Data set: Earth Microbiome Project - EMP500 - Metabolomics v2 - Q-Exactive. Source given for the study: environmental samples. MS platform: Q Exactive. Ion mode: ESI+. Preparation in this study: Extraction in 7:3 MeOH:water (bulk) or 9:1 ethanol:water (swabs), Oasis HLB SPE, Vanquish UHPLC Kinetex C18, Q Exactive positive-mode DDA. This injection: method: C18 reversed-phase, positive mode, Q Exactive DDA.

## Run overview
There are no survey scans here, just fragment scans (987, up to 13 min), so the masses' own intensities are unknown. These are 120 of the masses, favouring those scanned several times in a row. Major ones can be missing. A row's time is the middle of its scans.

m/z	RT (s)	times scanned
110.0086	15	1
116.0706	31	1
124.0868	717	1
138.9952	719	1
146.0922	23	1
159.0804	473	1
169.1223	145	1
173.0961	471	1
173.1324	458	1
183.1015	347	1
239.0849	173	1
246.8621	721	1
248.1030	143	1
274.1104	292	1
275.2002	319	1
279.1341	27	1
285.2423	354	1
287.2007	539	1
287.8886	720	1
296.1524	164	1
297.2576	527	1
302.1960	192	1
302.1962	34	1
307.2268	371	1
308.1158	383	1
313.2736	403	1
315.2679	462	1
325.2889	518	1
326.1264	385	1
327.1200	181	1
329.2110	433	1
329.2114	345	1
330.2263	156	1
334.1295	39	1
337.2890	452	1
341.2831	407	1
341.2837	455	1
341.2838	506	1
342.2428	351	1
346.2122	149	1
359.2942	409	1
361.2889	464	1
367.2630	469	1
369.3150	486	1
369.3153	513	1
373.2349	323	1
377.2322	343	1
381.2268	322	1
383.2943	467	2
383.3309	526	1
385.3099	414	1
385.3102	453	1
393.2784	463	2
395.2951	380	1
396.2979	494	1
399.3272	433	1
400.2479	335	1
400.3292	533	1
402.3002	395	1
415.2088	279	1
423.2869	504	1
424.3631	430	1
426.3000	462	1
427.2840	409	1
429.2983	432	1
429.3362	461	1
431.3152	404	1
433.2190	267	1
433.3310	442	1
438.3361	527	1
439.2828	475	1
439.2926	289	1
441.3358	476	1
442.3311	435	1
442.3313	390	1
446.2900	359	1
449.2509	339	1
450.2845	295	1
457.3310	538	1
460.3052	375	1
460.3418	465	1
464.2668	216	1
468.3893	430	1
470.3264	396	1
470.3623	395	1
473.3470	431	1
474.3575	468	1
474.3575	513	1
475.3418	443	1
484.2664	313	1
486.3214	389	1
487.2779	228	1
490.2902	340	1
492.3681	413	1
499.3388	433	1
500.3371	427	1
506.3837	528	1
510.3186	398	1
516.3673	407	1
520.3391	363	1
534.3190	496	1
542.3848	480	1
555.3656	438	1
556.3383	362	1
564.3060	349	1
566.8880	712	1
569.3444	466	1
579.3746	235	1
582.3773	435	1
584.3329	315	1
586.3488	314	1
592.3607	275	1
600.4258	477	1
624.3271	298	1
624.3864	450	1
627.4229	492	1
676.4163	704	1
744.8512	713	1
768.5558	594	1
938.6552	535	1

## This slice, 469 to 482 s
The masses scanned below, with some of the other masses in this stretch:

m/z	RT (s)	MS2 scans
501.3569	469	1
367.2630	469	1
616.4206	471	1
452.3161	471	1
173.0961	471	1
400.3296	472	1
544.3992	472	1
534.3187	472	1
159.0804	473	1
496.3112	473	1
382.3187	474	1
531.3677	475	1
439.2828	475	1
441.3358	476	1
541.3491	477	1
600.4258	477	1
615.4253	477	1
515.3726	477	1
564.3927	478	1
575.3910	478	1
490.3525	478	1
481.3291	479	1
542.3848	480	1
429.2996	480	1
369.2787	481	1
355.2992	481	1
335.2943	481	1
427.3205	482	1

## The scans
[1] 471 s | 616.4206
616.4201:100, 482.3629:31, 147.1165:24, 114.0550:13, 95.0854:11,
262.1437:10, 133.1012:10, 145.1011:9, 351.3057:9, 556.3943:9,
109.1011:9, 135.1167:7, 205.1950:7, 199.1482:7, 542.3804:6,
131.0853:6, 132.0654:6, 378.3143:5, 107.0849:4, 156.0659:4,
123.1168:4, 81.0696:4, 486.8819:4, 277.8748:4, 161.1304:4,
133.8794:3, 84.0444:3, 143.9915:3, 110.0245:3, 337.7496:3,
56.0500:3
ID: Composition C36H58NO7+; not identified further.
Peak formulas, by exact mass: 616.4201 precursor; 482.3629 C31H48NO3+; 378.3143 C27H40N+; 262.1437 C15H20NO3+; 205.1950 C15H25+; 199.1482 C15H19+; 156.0659 C7H10NO3+; 147.1165 C11H15+; 145.1011 C11H13+; 132.0654 C5H10NO3+; 131.0853 C10H11+; 114.0550 C5H8NO2+; 110.0245 C5H4NO2+; 109.1011 C8H13+; 107.0849 C8H11+; 95.0854 C7H11+; 84.0444 C4H6NO+; 81.0696 C6H9+; 56.0500 C3H6N+

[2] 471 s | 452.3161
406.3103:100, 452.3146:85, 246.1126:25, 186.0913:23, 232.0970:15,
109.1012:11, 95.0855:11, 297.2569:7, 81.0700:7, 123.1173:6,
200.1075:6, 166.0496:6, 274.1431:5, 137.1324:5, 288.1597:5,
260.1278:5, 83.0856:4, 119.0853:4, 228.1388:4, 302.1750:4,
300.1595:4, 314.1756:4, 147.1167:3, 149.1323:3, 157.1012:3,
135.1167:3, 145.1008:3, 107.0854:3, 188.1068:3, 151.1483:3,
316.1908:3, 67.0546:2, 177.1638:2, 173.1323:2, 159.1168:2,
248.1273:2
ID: Composition C29H42NO3+; not identified further.
Peak formulas, by exact mass: 452.3146 precursor; 406.3103 C28H40NO+ (CH2O2 lost); 297.2569 C22H33+; 288.1597 C17H22NO3+; 274.1431 C16H20NO3+; 260.1278 C15H18NO3+; 246.1126 C14H16NO3+; 232.0970 C13H14NO3+; 200.1075 C13H14NO+; 186.0913 C12H12NO+; 166.0496 C8H8NO3+; 137.1324 C10H17+; 119.0853 C9H11+; 109.1012 C8H13+; 95.0855 C7H11+; 83.0856 C6H11+; 81.0700 C6H9+

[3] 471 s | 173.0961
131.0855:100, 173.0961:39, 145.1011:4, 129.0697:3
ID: Composition C12H13O+; not identified further.
Peak formulas, by exact mass: 173.0961 precursor; 145.1011 C11H13+ (CO lost); 131.0855 C10H11+ (C2H2O lost)

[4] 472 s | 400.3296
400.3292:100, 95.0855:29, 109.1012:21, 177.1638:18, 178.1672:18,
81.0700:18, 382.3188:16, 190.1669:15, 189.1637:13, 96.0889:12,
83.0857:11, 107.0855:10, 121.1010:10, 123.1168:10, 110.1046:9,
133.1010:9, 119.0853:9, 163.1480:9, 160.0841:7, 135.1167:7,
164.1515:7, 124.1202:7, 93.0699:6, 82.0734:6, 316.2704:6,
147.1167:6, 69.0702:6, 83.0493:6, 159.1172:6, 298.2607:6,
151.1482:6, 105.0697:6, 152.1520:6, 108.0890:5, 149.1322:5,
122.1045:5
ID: Ion formula probably C27H43O2+. The selected precursor is its M+1 isotope peak.

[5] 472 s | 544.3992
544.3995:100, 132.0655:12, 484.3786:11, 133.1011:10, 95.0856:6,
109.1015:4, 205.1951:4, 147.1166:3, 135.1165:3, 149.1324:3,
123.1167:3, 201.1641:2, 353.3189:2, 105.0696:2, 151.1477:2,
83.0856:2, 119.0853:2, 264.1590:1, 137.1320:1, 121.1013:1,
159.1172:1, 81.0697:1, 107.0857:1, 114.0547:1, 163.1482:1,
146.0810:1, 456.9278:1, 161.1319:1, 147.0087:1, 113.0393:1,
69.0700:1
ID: Composition C33H54NO5+; not identified further.
Peak formulas, by exact mass: 544.3995 precursor; 484.3786 C31H50NO3+ (C2H4O2 lost); 264.1590 C15H22NO3+; 205.1951 C15H25+; 201.1641 C15H21+; 163.1482 C12H19+; 161.1319 C12H17+; 159.1172 C12H15+; 151.1477 C11H19+; 149.1324 C11H17+; 147.1166 C11H15+; 146.0810 C6H12NO3+; 137.1320 C10H17+; 132.0655 C5H10NO3+; 119.0853 C9H11+; 114.0547 C5H8NO2+; 113.0393 C9H5+; 109.1015 C8H13+; 107.0857 C8H11+; 105.0696 C8H9+; 95.0856 C7H11+; 83.0856 C6H11+; 81.0697 C6H9+; 69.0700 C5H9+

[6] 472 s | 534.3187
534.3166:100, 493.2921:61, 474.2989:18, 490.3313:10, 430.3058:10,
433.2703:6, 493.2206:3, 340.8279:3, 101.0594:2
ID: Ion formula probably C31H45NNaO5+. Another ion of the same compound would help confirm this.
Peak formulas, by exact mass: 534.3166 precursor; 493.2921 C29H42NaO5+ (C2H3N lost); 474.2989 C29H41NNaO3+ (C2H4O2 lost); 433.2703 C27H38NaO3+

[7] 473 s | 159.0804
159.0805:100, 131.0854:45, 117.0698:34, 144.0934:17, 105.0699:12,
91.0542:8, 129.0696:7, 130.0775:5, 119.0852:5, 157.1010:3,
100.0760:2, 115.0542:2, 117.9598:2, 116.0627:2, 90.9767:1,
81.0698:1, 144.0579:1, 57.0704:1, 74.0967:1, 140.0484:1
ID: Composition C11H11O+; not identified further.
Peak formulas, by exact mass: 159.0805 precursor; 131.0854 C10H11+ (CO lost); 130.0775 C10H10+•; 129.0696 C10H9+ (CH2O lost); 117.0698 C9H9+ (C2H2O lost); 115.0542 C9H7+ (C2H4O lost); 105.0699 C8H9+ (C3H2O lost); 91.0542 C7H7+ (C4H4O lost)

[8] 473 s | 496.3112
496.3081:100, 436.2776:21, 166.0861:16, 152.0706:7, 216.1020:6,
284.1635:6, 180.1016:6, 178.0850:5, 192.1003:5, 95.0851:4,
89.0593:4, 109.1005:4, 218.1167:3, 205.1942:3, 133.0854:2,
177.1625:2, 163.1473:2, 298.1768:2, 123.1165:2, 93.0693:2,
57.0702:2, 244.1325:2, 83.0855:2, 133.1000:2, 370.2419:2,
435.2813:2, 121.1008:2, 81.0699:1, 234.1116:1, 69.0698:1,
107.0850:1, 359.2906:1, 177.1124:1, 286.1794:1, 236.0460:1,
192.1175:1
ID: Fragments with one fitting formula: 152.0706 C8H10NO2+, 107.0850 C8H11+, 95.0851 C7H11+, 89.0593 C4H9O2+, 83.0855 C6H11+, 81.0699 C6H9+, 69.0698 C5H9+, 57.0702 C4H9+. Commonly read as 89.0593 (polyethylene glycol unit), though other structures fit.

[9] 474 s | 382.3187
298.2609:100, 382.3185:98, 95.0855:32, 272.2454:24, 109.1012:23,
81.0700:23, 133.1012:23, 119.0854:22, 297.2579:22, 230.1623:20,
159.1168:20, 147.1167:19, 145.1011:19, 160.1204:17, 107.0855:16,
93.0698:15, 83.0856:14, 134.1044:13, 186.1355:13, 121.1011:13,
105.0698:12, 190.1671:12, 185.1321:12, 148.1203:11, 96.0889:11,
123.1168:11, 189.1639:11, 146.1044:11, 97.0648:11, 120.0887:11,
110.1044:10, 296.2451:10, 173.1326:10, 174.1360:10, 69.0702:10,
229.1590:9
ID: Ion formula probably C27H41O+. The selected precursor is its M+1 isotope peak.

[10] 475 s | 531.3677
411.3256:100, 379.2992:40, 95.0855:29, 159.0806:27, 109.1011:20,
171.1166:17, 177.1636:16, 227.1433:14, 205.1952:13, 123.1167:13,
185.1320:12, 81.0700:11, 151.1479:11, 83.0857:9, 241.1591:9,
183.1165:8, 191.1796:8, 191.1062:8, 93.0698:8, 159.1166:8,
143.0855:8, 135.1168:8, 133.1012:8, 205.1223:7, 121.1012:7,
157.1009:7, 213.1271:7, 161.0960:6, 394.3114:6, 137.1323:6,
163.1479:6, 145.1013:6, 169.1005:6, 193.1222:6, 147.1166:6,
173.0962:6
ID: Composition C32H51O6+; not identified further.
Peak formulas, by exact mass: 411.3256 C28H43O2+; 379.2992 C27H39O+; 241.1591 C17H21O+; 227.1433 C16H19O+; 213.1271 C15H17O+; 205.1952 C15H25+; 205.1223 C13H17O2+; 193.1222 C12H17O2+; 191.1796 C14H23+; 191.1062 C12H15O2+; 185.1320 C14H17+; 183.1165 C14H15+; 177.1636 C13H21+; 173.0962 C12H13O+; 171.1166 C13H15+; 169.1005 C13H13+; 163.1479 C12H19+; 161.0960 C11H13O+; 159.1166 C12H15+; 159.0806 C11H11O+; 157.1009 C12H13+; 151.1479 C11H19+; 147.1166 C11H15+; 145.1013 C11H13+; 143.0855 C11H11+; 137.1323 C10H17+; 109.1011 C8H13+; 95.0855 C7H11+; 93.0698 C7H9+; 83.0857 C6H11+; 81.0700 C6H9+

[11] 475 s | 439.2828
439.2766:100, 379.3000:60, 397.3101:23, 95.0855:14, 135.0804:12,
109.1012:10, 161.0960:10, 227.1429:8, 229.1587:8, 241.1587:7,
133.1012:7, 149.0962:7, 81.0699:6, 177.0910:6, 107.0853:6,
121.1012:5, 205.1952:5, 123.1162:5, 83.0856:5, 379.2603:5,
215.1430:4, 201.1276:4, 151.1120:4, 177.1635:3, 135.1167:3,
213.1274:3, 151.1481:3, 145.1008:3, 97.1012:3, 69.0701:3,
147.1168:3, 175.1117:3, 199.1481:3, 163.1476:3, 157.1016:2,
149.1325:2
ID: Fragments with one fitting formula: 151.1481 C11H19+, 151.1120 C10H15O+, 149.0962 C10H13O+, 145.1008 C11H13+, 135.0804 C9H11O+, 109.1012 C8H13+, 107.0853 C8H11+, 97.1012 C7H13+, 95.0855 C7H11+, 83.0856 C6H11+, 81.0699 C6H9+.

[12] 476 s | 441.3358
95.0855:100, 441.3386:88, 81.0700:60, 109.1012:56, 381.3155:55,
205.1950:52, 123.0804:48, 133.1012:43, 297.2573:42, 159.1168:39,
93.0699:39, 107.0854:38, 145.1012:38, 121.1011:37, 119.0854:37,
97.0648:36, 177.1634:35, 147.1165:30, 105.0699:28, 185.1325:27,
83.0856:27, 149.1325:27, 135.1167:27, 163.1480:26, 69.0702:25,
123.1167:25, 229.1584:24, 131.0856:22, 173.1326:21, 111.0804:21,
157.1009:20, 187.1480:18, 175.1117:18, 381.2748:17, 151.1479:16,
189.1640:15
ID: Composition C29H45O3+; not identified further.
Peak formulas, by exact mass: 441.3386 precursor; 381.3155 C27H41O+ (C2H4O2 lost); 297.2573 C22H33+; 229.1584 C16H21O+; 205.1950 C15H25+; 189.1640 C14H21+; 187.1480 C14H19+; 185.1325 C14H17+; 177.1634 C13H21+; 175.1117 C12H15O+; 173.1326 C13H17+; 163.1480 C12H19+; 159.1168 C12H15+; 157.1009 C12H13+; 151.1479 C11H19+; 149.1325 C11H17+; 147.1165 C11H15+; 145.1012 C11H13+; 131.0856 C10H11+; 123.0804 C8H11O+; 119.0854 C9H11+; 111.0804 C7H11O+; 109.1012 C8H13+; 107.0854 C8H11+; 105.0699 C8H9+; 97.0648 C6H9O+; 95.0855 C7H11+; 93.0699 C7H9+; 83.0856 C6H11+; 81.0700 C6H9+; 69.0702 C5H9+

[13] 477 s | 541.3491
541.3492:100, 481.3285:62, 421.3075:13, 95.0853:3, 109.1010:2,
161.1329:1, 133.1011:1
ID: C31H50NaO6+; most likely C31H50O6 as [M+Na]+. No structure assigned. A better scan would help confirm this.
Peak formulas, by exact mass: 541.3492 precursor; 481.3285 C29H46NaO4+ (C2H4O2 lost); 421.3075 C27H42NaO2+; 95.0853 C7H11+
Chance of each structure for C31H50O6 [M+Na]+: 23% CCC1C(OC(C)=O)C2C3CCC(C(C)C(=O)OC(=O)OCC(C)C)C3(C)CCC2C2(C)CCCCC12; 4% CCC1C(OC(C)=O)C2C3CCC(C(C)CCC(=O)OC)C3(C)CCC2C2(C)CCC(OC(C)=O)CC12; 73% not listed

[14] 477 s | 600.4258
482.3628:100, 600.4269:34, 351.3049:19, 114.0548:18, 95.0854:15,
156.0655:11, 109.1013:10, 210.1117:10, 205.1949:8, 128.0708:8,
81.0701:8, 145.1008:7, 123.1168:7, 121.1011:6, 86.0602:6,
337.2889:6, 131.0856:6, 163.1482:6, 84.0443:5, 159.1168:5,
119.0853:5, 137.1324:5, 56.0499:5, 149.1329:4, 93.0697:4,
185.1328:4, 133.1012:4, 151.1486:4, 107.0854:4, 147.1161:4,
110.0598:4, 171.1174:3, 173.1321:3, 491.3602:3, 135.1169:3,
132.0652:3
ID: Composition C36H58NO6+; not identified further.
Peak formulas, by exact mass: 600.4269 precursor; 482.3628 C31H48NO3+; 351.3049 C26H39+; 337.2889 C25H37+; 210.1117 C11H16NO3+; 205.1949 C15H25+; 185.1328 C14H17+; 163.1482 C12H19+; 159.1168 C12H15+; 156.0655 C7H10NO3+; 151.1486 C11H19+; 149.1329 C11H17+; 145.1008 C11H13+; 137.1324 C10H17+; 131.0856 C10H11+; 128.0708 C6H10NO2+; 119.0853 C9H11+; 114.0548 C5H8NO2+; 109.1013 C8H13+; 95.0854 C7H11+; 93.0697 C7H9+; 86.0602 C4H8NO+; 84.0443 C4H6NO+; 81.0701 C6H9+; 56.0499 C3H6N+

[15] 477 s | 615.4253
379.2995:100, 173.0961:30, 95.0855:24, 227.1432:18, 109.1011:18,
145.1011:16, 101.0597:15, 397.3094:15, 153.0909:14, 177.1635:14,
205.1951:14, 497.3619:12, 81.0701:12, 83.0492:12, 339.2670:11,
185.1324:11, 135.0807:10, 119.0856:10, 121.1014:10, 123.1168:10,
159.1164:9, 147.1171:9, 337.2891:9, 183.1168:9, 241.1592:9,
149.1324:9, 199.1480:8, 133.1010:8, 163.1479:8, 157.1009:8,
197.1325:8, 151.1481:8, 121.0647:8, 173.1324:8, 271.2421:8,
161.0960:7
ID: C37H59O7+; most likely C37H58O7 as [M+H]+. No structure assigned. Class: Prenol lipids.
Peak formulas, by exact mass: 497.3619 C32H49O4+; 397.3094 C27H41O2+; 379.2995 C27H39O+; 337.2891 C25H37+; 271.2421 C20H31+; 241.1592 C17H21O+; 227.1432 C16H19O+; 205.1951 C15H25+; 199.1480 C15H19+; 197.1325 C15H17+; 185.1324 C14H17+; 183.1168 C14H15+; 177.1635 C13H21+; 173.1324 C13H17+; 173.0961 C12H13O+; 163.1479 C12H19+; 161.0960 C11H13O+; 159.1164 C12H15+; 157.1009 C12H13+; 153.0909 C9H13O2+; 151.1481 C11H19+; 149.1324 C11H17+; 147.1171 C11H15+; 145.1011 C11H13+; 135.0807 C9H11O+; 121.0647 C8H9O+; 119.0856 C9H11+; 109.1011 C8H13+; 101.0597 C5H9O2+; 95.0855 C7H11+; 83.0492 C5H7O+; 81.0701 C6H9+

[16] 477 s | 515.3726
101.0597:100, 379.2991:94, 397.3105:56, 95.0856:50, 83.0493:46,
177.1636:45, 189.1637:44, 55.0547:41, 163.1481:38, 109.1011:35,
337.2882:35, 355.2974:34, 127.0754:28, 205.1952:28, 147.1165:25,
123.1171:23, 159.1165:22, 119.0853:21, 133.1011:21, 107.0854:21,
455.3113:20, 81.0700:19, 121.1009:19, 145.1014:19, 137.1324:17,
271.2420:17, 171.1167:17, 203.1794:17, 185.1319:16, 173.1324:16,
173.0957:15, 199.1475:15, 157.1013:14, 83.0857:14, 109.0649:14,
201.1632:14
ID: Composition C32H51O5+; not identified further.
Peak formulas, by exact mass: 397.3105 C27H41O2+; 379.2991 C27H39O+; 337.2882 C25H37+; 271.2420 C20H31+; 205.1952 C15H25+; 203.1794 C15H23+; 201.1632 C15H21+; 199.1475 C15H19+; 189.1637 C14H21+; 185.1319 C14H17+; 177.1636 C13H21+; 173.1324 C13H17+; 173.0957 C12H13O+; 171.1167 C13H15+; 163.1481 C12H19+; 159.1165 C12H15+; 157.1013 C12H13+; 147.1165 C11H15+; 145.1014 C11H13+; 137.1324 C10H17+; 127.0754 C7H11O2+; 119.0853 C9H11+; 109.1011 C8H13+; 109.0649 C7H9O+; 107.0854 C8H11+; 101.0597 C5H9O2+; 95.0856 C7H11+; 83.0857 C6H11+; 83.0493 C5H7O+; 81.0700 C6H9+; 55.0547 C4H7+

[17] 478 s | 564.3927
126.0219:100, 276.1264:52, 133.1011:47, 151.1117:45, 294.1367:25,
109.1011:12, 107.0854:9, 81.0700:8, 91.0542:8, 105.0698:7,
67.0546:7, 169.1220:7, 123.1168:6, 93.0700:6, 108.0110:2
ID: Tentative formulas, best first: C29H58NO7S+, score 0.22. Fragments with one fitting formula: 169.1220 C10H17O2+, 151.1117 C10H15O+, 109.1011 C8H13+, 107.0854 C8H11+, 105.0698 C8H9+, 93.0700 C7H9+, 91.0542 C7H7+, 81.0700 C6H9+, 67.0546 C5H7+.

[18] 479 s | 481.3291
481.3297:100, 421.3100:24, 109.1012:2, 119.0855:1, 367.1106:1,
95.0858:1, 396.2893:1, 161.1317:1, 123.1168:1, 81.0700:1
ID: Fragments with one fitting formula: 119.0855 C9H11+, 109.1012 C8H13+, 95.0858 C7H11+.

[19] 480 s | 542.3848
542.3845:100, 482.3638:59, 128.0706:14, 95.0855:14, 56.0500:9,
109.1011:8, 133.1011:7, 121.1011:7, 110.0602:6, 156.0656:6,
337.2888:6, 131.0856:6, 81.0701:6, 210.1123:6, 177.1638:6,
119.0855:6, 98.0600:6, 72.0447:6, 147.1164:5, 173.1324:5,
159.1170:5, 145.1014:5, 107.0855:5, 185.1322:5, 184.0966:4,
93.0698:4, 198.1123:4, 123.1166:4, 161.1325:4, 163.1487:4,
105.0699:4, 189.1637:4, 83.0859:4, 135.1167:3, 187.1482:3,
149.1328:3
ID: Tentative formulas, best first: C33H52NO5+, score 0.48. Losses from the precursor: C2H4O2 to 482.3638. Fragments with one fitting formula: 173.1324 C13H17+, 161.1325 C12H17+, 159.1170 C12H15+, 156.0656 C7H10NO3+, 149.1328 C11H17+, 147.1164 C11H15+, 145.1014 C11H13+, 131.0856 C10H11+, 128.0706 C6H10NO2+, 119.0855 C9H11+, 110.0602 C6H8NO+, 109.1011 C8H13+, 107.0855 C8H11+, 105.0699 C8H9+, 98.0600 C5H8NO+, 95.0855 C7H11+, 93.0698 C7H9+, 83.0859 C6H11+, 81.0701 C6H9+, 72.0447 C3H6NO+.

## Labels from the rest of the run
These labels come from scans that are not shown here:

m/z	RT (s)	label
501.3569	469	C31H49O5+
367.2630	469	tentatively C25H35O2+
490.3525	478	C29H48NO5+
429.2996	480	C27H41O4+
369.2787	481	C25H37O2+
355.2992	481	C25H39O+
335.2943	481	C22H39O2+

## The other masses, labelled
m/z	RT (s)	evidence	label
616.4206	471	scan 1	C36H58NO7+
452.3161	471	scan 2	C29H42NO3+
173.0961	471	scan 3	C12H13O+
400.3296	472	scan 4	perhaps an isotope peak of C27H43O2+
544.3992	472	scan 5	C33H54NO5+
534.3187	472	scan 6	tentatively C31H45NNaO5+
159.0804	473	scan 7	C11H11O+
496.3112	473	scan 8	unknown
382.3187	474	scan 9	perhaps an isotope peak of C27H41O+
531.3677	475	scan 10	C32H51O6+
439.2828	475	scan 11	unknown
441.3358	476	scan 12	C29H45O3+
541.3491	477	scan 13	probably C31H50O6 [M+Na]+
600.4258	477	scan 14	C36H58NO6+
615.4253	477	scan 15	probably C37H58O7 [M+H]+
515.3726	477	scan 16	C32H51O5+
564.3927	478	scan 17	unknown
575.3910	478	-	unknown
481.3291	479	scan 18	unknown
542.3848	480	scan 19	unknown
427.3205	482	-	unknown